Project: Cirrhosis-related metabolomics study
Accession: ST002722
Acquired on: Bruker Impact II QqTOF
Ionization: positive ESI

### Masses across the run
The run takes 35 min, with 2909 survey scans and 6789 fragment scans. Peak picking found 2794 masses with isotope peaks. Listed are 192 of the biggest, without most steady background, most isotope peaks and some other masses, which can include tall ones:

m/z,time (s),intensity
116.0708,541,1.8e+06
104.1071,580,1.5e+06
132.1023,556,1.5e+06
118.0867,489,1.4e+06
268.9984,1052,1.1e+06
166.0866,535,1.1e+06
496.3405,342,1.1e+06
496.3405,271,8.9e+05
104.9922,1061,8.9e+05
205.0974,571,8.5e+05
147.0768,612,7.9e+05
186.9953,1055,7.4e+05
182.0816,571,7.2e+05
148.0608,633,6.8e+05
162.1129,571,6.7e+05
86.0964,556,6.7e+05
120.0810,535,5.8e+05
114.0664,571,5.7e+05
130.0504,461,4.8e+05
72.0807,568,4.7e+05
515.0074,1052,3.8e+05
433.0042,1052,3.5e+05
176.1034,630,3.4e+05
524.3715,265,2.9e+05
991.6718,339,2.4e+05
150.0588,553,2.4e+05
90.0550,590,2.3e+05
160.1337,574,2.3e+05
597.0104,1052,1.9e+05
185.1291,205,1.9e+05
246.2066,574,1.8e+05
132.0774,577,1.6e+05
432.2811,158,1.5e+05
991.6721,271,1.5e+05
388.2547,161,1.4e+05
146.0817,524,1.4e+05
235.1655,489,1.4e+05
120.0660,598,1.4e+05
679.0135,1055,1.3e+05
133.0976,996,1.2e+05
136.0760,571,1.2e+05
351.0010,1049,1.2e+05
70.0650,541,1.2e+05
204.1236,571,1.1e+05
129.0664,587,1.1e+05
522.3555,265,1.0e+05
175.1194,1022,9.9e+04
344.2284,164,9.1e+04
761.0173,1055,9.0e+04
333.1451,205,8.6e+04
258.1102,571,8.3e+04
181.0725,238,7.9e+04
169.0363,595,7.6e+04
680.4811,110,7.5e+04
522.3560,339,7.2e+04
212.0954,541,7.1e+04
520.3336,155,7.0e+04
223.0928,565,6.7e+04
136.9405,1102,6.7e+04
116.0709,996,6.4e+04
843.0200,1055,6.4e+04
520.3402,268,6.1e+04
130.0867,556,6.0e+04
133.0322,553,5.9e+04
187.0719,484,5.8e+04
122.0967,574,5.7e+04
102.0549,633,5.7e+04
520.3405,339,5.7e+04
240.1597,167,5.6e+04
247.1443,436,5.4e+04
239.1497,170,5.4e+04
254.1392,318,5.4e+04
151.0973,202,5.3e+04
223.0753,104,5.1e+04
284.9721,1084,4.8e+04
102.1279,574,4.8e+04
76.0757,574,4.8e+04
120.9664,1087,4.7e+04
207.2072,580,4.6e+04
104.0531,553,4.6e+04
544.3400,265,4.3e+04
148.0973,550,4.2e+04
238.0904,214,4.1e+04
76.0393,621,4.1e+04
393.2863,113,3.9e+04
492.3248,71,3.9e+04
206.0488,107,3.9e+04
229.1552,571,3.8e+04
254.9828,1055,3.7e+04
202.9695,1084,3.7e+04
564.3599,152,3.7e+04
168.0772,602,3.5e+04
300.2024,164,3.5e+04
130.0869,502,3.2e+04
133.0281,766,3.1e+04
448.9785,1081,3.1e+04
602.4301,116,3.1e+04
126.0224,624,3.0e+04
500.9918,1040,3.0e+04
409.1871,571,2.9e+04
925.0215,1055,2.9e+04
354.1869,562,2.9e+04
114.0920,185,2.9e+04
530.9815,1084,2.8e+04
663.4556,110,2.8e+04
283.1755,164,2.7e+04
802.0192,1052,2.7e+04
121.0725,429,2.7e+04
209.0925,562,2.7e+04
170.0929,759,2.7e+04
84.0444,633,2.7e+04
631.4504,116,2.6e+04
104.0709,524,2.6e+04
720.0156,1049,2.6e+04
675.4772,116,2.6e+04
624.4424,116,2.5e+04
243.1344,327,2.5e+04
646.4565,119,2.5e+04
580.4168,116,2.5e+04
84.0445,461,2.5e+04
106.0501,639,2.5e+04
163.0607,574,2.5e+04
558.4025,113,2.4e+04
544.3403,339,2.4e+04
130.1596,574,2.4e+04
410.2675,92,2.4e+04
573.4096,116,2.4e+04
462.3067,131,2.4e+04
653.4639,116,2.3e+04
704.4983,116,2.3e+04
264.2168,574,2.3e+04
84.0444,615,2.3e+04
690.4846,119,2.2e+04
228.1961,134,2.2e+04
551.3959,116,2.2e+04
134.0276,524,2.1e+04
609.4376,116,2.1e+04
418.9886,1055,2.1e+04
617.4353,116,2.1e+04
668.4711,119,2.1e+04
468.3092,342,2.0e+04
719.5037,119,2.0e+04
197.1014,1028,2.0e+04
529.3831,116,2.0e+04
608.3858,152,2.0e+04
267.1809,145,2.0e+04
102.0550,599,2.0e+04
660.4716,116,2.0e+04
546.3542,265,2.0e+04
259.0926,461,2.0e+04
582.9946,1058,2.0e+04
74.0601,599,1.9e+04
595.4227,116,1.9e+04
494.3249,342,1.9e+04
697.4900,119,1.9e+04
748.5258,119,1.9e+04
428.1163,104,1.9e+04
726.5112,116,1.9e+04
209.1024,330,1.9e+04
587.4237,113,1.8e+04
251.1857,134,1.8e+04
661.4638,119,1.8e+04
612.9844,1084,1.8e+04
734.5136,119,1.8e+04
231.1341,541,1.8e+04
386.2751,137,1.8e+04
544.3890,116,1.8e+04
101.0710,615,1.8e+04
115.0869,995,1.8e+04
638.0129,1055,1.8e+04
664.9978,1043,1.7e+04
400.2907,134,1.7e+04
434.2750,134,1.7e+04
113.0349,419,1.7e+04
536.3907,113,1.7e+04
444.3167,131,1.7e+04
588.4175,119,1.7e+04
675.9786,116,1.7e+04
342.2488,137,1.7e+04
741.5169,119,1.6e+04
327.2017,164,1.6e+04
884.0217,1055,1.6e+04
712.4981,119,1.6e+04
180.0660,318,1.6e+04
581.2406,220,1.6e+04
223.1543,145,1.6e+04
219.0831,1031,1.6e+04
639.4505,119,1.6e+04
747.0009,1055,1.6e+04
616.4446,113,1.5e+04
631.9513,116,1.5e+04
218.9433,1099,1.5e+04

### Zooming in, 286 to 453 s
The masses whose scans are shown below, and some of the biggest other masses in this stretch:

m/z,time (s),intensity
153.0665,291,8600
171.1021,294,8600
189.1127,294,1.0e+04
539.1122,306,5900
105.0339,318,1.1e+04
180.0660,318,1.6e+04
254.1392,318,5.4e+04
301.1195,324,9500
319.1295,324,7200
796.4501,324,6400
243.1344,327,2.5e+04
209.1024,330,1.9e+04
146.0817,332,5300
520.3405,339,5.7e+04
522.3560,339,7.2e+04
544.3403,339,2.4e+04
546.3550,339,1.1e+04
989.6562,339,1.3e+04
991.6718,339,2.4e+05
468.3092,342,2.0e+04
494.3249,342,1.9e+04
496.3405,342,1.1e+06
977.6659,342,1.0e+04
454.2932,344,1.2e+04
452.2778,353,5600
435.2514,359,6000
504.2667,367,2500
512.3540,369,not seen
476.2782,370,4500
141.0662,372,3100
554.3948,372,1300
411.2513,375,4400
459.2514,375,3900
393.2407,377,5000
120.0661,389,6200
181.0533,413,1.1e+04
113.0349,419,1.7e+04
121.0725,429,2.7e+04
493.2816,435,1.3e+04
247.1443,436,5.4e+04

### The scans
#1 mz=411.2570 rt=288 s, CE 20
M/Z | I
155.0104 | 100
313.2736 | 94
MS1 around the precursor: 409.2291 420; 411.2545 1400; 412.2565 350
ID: Likely the lipid LPA 16:0 (C19H39O7P, [M+H]+). Estimated probability 0.77.
Fragment ions: m/z 313.2736 C19H37O3+; m/z 155.0104 C3H8O5P+

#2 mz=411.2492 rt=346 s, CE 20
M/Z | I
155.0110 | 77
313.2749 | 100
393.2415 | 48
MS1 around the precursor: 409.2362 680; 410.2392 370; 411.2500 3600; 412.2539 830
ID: Likely the lipid LPA 16:0 (C19H39O7P, [M+H]+). Estimated probability 0.73.
Fragment ions: m/z 393.2415 C19H38O6P+; m/z 313.2749 C19H37O3+; m/z 155.0110 C3H8O5P+

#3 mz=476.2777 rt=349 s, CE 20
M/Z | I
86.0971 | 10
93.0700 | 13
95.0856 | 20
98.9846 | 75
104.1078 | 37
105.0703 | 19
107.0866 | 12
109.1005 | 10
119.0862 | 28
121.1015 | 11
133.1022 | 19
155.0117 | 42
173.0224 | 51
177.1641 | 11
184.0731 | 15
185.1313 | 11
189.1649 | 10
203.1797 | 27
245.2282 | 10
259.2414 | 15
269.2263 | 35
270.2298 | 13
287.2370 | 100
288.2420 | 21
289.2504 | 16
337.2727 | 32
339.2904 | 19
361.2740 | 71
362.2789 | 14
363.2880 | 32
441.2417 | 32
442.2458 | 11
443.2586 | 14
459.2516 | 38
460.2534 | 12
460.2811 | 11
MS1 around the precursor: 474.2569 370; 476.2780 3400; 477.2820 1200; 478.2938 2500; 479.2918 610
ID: Best ion formula, uncertain: C23H43NO7P+. Estimated probability 0.78.
Fragment ions: m/z 459.2516 C23H40O7P+; m/z 441.2417 C23H38O6P+; m/z 339.2904 C21H39O3+; m/z 337.2727 C21H37O3+; m/z 289.2504 C20H33O+; m/z 287.2370 C20H31O+; m/z 269.2263 C20H29+; m/z 259.2414 C19H31+; m/z 245.2282 C18H29+; m/z 203.1797 C15H23+; m/z 189.1649 C14H21+; m/z 185.1313 C14H17+; m/z 184.0731 C5H15NO4P+; m/z 177.1641 C13H21+; m/z 133.1022 C10H13+; m/z 121.1015 C9H13+; m/z 119.0862 C9H11+; m/z 109.1005 C8H13+; m/z 107.0866 C8H11+; m/z 105.0703 C8H9+; m/z 98.9846 H4O4P+; m/z 95.0856 C7H11+; m/z 93.0700 C7H9+

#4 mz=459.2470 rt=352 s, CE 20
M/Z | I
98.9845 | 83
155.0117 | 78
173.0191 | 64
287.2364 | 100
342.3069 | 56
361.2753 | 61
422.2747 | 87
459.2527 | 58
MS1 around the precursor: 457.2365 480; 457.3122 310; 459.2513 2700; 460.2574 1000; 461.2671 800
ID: Comes out with scan 3, whose fragments include this mass, so it may be a piece formed before the scan. Without that clue: Likely the lipid LPA 18:1 (C21H41O7P, [M+Na]+). This ion alone may not settle the call. Estimated probability 0.76.
Fragment ions: m/z 459.2527 precursor; m/z 361.2753 C21H38NaO3+

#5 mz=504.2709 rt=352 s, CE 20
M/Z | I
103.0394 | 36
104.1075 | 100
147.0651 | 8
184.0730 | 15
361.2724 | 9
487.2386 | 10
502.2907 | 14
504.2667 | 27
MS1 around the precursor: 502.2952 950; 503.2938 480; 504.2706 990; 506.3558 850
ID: Small ions: 104.1075 C5H14NO+. Possible markers: 104.1075 (choline). Tentative formulas, best first: C22H44NNaO8P+ 0.16; C24H43NO8P+ 0.10. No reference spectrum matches.

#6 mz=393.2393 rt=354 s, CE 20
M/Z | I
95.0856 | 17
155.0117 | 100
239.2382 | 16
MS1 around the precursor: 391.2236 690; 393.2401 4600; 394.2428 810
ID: Comes out with scan 2, whose fragments include this mass, so it may be a piece broken off in the ion source. Without that clue: Best ion formula, uncertain: C19H38O6P+. Estimated probability 0.79.
Fragment ions: m/z 239.2382 C16H31O+; m/z 95.0856 C7H11+

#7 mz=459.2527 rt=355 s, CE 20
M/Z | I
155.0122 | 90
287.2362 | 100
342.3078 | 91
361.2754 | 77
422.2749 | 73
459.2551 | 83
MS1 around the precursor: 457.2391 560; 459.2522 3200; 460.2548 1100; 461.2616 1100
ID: Comes out with scan 3, whose fragments include this mass, so it may be a piece broken off in the ion source. Without that clue: Best ion formula, uncertain: C21H41NaO7P+. This ion alone may not settle the call.

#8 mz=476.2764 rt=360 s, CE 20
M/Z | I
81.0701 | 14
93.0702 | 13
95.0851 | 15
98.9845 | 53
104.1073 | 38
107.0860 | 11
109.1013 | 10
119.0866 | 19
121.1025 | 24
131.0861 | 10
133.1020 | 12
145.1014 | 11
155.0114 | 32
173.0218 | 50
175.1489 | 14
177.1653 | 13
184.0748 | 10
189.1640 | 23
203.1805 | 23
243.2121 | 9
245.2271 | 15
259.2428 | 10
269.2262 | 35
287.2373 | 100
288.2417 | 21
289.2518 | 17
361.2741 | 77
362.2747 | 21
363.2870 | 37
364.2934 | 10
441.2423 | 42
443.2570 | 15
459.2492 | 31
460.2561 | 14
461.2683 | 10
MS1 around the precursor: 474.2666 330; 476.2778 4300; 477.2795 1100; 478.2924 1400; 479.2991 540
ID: Best ion formula, uncertain: C23H43NO7P+. Estimated probability 0.78.
Fragment ions: m/z 459.2492 C23H40O7P+; m/z 441.2423 C23H38O6P+; m/z 289.2518 C20H33O+; m/z 287.2373 C20H31O+; m/z 269.2262 C20H29+; m/z 259.2428 C19H31+; m/z 245.2271 C18H29+; m/z 243.2121 C18H27+; m/z 203.1805 C15H23+; m/z 189.1640 C14H21+; m/z 177.1653 C13H21+; m/z 175.1489 C13H19+; m/z 145.1014 C11H13+; m/z 133.1020 C10H13+; m/z 131.0861 C10H11+; m/z 121.1025 C9H13+; m/z 119.0866 C9H11+; m/z 109.1013 C8H13+; m/z 107.0860 C8H11+; m/z 98.9845 H4O4P+; m/z 95.0851 C7H11+; m/z 93.0702 C7H9+; m/z 81.0701 C6H9+

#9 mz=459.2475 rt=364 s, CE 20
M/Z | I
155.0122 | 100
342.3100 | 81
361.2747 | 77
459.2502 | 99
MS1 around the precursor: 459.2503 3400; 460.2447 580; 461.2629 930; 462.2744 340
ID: This mass peaks at the same time as that of scan 3, which has this ion among its fragments, so it may be a piece broken off in the ion source. From this scan alone: Best ion formula, uncertain: C21H41NaO7P+. This ion alone may not settle the call.

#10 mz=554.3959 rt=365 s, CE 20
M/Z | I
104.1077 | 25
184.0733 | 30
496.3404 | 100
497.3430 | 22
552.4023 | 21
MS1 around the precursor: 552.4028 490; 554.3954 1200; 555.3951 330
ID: Small ions: 104.1077 C5H14NO+. Possible markers: 104.1077 (choline). Tentative formulas, best first: C33H52N3O4+ 0.11. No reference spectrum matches.

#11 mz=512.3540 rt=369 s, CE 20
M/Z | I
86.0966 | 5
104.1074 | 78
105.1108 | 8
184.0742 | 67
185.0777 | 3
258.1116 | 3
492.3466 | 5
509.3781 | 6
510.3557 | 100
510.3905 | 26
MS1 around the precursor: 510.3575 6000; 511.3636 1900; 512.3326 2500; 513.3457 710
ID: Small ions: 104.1074 C5H14NO+, 86.0966 C5H12N+. Possible markers: 104.1074 (choline). No confident formula. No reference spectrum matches.

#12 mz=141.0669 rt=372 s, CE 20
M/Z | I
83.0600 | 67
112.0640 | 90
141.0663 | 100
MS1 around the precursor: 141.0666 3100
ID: Best ion formula, uncertain: C6H9N2O2+. Estimated probability 0.51.
Fragment ions: m/z 141.0663 precursor; m/z 83.0600 C4H7N2+

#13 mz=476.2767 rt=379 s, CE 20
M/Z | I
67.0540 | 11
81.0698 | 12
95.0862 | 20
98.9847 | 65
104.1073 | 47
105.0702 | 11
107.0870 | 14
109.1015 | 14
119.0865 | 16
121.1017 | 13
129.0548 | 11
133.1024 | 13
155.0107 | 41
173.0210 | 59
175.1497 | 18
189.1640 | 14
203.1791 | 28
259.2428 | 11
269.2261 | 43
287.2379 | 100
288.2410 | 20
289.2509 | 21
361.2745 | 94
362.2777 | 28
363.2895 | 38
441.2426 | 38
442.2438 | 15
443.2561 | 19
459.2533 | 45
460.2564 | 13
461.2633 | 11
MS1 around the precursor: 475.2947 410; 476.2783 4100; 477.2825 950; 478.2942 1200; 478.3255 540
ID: Best ion formula, uncertain: C23H43NO7P+. Estimated probability 0.78.
Fragment ions: m/z 459.2533 C23H40O7P+; m/z 441.2426 C23H38O6P+; m/z 289.2509 C20H33O+; m/z 287.2379 C20H31O+; m/z 269.2261 C20H29+; m/z 259.2428 C19H31+; m/z 203.1791 C15H23+; m/z 189.1640 C14H21+; m/z 175.1497 C13H19+; m/z 173.0210 C3H10O6P+; m/z 155.0107 C3H8O5P+; m/z 133.1024 C10H13+; m/z 129.0548 C6H9O3+; m/z 121.1017 C9H13+; m/z 119.0865 C9H11+; m/z 109.1015 C8H13+; m/z 107.0870 C8H11+; m/z 105.0702 C8H9+; m/z 98.9847 H4O4P+; m/z 95.0862 C7H11+; m/z 81.0698 C6H9+; m/z 67.0540 C5H7+

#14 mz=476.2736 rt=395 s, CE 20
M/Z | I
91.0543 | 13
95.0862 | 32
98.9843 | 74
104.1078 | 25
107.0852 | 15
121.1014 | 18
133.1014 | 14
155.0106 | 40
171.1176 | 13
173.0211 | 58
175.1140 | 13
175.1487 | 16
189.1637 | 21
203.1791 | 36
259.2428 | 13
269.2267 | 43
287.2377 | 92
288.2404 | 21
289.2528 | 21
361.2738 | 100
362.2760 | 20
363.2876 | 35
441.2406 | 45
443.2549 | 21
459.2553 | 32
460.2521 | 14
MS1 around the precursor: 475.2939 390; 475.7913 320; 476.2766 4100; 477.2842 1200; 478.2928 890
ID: Best ion formula, uncertain: C21H44NNaO7P+. This ion alone may not settle the call. Estimated probability 0.79.
Fragment ions: m/z 175.1487 C13H19+; m/z 175.1140 C12H15O+; m/z 171.1176 C13H15+; m/z 133.1014 C10H13+; m/z 121.1014 C9H13+; m/z 104.1078 C5H14NO+; m/z 95.0862 C7H11+; m/z 91.0543 C7H7+

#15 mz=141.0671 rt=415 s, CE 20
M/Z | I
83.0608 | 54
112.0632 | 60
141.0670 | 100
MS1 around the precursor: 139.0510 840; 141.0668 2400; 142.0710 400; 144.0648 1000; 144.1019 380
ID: Best ion formula, uncertain: C6H9N2O2+. Estimated probability 0.51.
Fragment ions: m/z 141.0670 precursor; m/z 83.0608 C4H7N2+

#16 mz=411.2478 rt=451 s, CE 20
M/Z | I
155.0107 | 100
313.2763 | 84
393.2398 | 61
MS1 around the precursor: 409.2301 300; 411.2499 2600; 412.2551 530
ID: Likely the lipid LPA 16:0 (C19H39O7P, [M+H]+). Estimated probability 0.73.
Fragment ions: m/z 393.2398 C19H38O6P+; m/z 313.2763 C19H37O3+; m/z 155.0107 C3H8O5P+

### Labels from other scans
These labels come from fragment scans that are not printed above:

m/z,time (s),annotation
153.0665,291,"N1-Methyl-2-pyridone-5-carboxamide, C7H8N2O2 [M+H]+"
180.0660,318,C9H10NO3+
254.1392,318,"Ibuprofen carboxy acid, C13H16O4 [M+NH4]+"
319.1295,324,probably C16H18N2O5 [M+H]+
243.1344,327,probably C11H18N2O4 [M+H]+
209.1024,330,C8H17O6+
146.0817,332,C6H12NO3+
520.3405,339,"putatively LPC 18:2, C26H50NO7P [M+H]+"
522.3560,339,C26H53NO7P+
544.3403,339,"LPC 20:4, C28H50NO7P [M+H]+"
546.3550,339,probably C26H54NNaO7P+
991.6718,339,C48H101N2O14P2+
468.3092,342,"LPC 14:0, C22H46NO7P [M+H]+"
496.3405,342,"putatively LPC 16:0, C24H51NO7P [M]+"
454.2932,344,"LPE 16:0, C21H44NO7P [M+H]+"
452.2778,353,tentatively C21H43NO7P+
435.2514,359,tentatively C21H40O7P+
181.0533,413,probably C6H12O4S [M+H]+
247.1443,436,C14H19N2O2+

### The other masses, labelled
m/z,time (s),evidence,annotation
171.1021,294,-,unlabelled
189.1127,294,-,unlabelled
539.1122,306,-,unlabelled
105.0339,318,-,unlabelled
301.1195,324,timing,probably [M+H-H2O]+ of the molecule that gives 319.1295 (C16H18N2O5)
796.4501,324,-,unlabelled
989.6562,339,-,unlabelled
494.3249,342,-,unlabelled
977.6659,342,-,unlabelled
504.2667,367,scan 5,unlabelled
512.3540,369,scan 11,unlabelled
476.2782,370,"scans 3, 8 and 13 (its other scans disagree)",tentatively C23H43NO7P+
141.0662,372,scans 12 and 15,tentatively C6H9N2O2+
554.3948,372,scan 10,unlabelled
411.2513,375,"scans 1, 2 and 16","likely LPA 16:0, C19H39O7P [M+H]+"
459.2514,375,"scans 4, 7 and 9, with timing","likely LPA 18:1, C21H41O7P [M+Na]+, though it may just be an in-source fragment of the molecule that gives 476.2782 (tentatively C23H43NO7P+)"
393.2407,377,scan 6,tentatively C19H38O6P+
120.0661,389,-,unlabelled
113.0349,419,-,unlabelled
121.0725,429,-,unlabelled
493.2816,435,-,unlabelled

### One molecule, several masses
- At 324 s, 2 masses probably come from one molecule, C16H18N2O5: 319.1295 [M+H]+ and 301.1195 [M+H-H2O]+.